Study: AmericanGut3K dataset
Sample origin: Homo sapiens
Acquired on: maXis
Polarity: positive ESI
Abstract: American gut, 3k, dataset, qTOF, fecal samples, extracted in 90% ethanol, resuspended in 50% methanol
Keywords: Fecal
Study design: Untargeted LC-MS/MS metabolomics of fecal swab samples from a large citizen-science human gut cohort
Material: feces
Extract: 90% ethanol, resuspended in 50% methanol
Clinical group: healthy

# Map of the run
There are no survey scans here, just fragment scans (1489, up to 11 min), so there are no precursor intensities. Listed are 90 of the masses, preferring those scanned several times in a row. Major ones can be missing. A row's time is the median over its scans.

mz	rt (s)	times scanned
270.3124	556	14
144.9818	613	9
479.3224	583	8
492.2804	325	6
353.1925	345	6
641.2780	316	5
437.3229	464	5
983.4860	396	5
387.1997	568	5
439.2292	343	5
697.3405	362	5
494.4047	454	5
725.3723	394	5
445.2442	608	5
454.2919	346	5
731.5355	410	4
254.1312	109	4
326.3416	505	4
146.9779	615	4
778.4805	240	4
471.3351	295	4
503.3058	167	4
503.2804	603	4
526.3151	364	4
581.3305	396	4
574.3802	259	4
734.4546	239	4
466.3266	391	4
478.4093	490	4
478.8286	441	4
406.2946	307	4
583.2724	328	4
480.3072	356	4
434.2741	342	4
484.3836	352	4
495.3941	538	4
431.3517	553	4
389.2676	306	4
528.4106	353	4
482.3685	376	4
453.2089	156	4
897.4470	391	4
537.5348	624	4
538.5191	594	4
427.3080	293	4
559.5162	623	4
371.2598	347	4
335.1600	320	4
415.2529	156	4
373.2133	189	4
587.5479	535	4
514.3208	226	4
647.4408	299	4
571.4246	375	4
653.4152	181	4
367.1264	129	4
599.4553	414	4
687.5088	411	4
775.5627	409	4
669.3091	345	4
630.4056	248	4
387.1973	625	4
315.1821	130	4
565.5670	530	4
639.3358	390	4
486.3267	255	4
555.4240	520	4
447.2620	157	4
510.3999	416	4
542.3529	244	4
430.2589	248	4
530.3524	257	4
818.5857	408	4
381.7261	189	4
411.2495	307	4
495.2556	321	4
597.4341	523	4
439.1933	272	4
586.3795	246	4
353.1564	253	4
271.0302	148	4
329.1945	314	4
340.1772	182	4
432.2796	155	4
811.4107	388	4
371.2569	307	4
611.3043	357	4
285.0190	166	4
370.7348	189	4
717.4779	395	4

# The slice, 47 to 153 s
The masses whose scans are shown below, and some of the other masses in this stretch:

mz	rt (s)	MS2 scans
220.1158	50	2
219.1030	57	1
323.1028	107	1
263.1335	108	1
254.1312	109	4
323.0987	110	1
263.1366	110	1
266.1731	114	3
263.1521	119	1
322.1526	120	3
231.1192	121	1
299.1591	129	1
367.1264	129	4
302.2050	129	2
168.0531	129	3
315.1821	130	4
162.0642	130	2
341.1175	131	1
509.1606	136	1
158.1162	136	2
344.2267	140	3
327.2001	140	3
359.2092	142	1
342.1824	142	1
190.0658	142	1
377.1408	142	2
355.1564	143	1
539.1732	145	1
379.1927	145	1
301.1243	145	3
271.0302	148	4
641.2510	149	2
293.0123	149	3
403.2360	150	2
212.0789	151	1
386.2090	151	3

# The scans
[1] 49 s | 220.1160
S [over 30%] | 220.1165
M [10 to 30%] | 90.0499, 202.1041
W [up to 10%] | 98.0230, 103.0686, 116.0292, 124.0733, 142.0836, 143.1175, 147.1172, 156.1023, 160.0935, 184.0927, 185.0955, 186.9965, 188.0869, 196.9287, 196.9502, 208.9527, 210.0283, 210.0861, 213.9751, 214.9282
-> Losses from the precursor: H2O to 202.1041, C2H4O2 to 160.0935. Small ions: 147.1172 C11H15+.

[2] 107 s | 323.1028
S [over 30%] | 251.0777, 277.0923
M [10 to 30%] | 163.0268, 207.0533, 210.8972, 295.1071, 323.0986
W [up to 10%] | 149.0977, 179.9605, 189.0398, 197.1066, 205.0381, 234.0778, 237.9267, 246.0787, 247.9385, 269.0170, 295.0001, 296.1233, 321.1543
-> Best ion formula, uncertain: C18H15N2O4+. A better scan would help confirm this. Some main peaks are unassigned, so the spectrum may be mixed.

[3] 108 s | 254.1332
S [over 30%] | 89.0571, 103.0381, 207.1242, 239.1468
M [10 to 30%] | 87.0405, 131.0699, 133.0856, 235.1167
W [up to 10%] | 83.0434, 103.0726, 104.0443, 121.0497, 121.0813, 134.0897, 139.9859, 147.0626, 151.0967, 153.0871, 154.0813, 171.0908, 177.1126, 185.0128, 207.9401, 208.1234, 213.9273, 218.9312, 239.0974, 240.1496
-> Reads as magnesium adduct ion (MgC8H21N3O3Na+).

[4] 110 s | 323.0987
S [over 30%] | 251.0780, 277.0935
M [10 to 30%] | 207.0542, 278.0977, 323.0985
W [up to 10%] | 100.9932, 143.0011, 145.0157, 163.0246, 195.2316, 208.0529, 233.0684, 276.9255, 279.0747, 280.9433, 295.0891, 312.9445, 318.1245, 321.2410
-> Likely metal adduct ion.

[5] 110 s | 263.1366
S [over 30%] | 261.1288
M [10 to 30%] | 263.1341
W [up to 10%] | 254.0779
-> Best ion formula, uncertain: C12H20N2NaO3+. Another ion of the same compound would help confirm this.

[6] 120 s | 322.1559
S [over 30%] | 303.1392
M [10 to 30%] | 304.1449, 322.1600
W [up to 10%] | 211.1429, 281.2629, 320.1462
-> Best ion formula, uncertain: C19H20N3O2+. A better scan would help confirm this.

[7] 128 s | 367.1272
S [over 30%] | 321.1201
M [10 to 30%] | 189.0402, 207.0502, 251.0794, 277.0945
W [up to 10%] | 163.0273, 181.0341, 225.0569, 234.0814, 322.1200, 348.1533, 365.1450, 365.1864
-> Best ion formula, uncertain: C20H19N2O5+. A better scan would help confirm this.

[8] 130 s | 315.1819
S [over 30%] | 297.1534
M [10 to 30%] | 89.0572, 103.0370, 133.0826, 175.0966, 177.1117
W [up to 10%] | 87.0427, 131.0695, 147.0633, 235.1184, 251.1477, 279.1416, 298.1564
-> Reads as magnesium adduct ion (MgC15H31O3S+).

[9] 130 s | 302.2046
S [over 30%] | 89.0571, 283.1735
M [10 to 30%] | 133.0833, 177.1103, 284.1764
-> Reads as magnesium adduct ion (MgC16H31O2Na+).

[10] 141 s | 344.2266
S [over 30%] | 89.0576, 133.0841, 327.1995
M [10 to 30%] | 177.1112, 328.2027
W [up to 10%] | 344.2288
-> [M+NH4]+ of C14H30O8, probably heptaethylene glycol, OCCOCCOCCOCCOCCOCCOCCO. Likely class: Organooxygen compounds. A better scan would help confirm this.
Chance of each structure for C14H30O8 [M+NH4]+: heptaethylene glycol, OCCOCCOCCOCCOCCOCCOCCO (0.89) | none of these (0.11)
Peaks: 327.1995 C14H31O8+ | 344.2288 C14H34NO8+ precursor

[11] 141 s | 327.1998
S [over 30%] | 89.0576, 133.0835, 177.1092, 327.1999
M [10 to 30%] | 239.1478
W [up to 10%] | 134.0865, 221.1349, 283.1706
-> Comes out with scan 10, and the two masses fit one molecule, C14H30O8, as [M+NH4]+ there and [M+H]+ here. That would make the ion C14H31O8+.

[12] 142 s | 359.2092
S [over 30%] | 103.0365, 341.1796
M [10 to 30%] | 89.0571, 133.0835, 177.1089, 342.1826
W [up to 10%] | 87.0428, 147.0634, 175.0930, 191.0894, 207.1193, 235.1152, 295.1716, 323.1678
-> Reads as magnesium adduct ion (MgC17H35O4S+).

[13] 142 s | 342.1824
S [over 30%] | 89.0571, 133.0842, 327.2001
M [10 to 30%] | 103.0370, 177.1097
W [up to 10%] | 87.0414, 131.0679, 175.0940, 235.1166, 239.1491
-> Reads as magnesium adduct ion (MgC18H28N3S+).

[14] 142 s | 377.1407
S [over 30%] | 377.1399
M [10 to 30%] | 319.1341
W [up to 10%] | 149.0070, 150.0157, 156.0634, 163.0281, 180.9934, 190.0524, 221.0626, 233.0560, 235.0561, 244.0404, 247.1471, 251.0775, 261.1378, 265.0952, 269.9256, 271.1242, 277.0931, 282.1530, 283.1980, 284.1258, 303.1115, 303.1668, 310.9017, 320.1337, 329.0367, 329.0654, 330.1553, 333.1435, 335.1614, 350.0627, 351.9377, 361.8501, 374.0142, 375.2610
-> Best ion formula, uncertain: C14H26NaO10+. A better scan would help confirm this.
Peaks: 149.0070 C4H5O6+ | 221.0626 C6H14NaO7+ | 319.1341 C12H24NaO8+ | 377.1399 C14H26NaO10+ precursor

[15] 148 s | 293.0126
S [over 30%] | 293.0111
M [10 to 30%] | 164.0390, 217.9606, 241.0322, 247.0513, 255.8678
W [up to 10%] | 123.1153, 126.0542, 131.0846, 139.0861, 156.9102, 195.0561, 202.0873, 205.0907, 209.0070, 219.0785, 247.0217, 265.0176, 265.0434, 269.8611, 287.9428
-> The ion is C9H10N4NaO2S2+. Another ion of the same compound would help confirm this.

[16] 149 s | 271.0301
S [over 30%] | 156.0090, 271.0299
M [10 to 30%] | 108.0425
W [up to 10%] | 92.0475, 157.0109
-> sulfamethizole, C9H10N4O2S2, [M+H]+, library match (level 2). SMILES c1(N)ccc(S(=O)(=O)Nc2nnc(C)s2)cc1. Class: Benzenoids > Benzene and substituted derivatives.
Peaks: 108.0425 C4H4N4+• | 156.0090 C4H4N4OS+• | 271.0299 C9H11N4O2S2+ precursor

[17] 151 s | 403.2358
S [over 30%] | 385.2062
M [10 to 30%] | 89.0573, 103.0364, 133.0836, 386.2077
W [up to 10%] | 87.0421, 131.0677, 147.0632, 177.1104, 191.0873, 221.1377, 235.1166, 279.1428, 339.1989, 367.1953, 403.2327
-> Reads as magnesium adduct ion (MgC14H36N4O6Na+).

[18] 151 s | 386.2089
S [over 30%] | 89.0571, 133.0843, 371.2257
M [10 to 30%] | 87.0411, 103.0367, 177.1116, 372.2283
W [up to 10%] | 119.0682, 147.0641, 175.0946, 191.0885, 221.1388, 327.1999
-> Reads as magnesium adduct ion (MgC13H34N2O9+).

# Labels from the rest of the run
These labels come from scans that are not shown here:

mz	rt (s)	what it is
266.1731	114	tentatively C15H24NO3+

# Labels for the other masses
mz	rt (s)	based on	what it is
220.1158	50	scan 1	not assigned
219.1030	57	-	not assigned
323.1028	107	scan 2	tentatively C18H15N2O4+ (the spectrum may be mixed)
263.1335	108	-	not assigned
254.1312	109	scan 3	probably a magnesium adduct ion
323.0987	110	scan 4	probably a metal adduct ion
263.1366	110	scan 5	tentatively C12H20N2NaO3+
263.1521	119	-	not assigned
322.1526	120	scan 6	tentatively C19H20N3O2+
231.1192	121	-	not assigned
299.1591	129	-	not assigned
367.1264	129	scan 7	tentatively C20H19N2O5+
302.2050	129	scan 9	probably a magnesium adduct ion
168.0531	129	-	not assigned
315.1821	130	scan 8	probably a magnesium adduct ion, in a PEG-type series, so probably a contaminant
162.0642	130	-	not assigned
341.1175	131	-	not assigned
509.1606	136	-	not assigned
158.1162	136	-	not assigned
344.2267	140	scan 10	likely heptaethylene glycol, C14H30O8 [M+NH4]+, usually a lab contaminant
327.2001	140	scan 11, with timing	probably [M+H]+ of the molecule that gives 344.2267 (likely heptaethylene glycol), usually a lab contaminant
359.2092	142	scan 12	probably a magnesium adduct ion, in a PEG-type series, so probably a contaminant
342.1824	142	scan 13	probably a magnesium adduct ion, in a PEG-type series, so probably a contaminant
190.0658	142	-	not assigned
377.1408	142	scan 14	tentatively C14H26NaO10+
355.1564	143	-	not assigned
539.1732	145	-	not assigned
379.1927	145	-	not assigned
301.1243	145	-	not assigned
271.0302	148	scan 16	putatively sulfamethizole, C9H10N4O2S2 [M+H]+, often an added standard
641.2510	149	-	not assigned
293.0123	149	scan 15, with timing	probably [M+Na]+ of the molecule that gives 271.0302 (putatively sulfamethizole), often an added standard
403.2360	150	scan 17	probably a magnesium adduct ion, in a PEG-type series, so probably a contaminant
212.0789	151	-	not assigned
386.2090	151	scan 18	probably a magnesium adduct ion, in a PEG-type series, so probably a contaminant

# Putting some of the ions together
- At 140 s, 2 masses probably come from one molecule, likely heptaethylene glycol (C14H30O8), usually a lab contaminant: 344.2267 [M+NH4]+ and 327.2001 [M+H]+.
- At 148 s, 2 masses probably come from one molecule, putatively sulfamethizole (C9H10N4O2S2), often an added standard: 271.0302 [M+H]+ and 293.0123 [M+Na]+.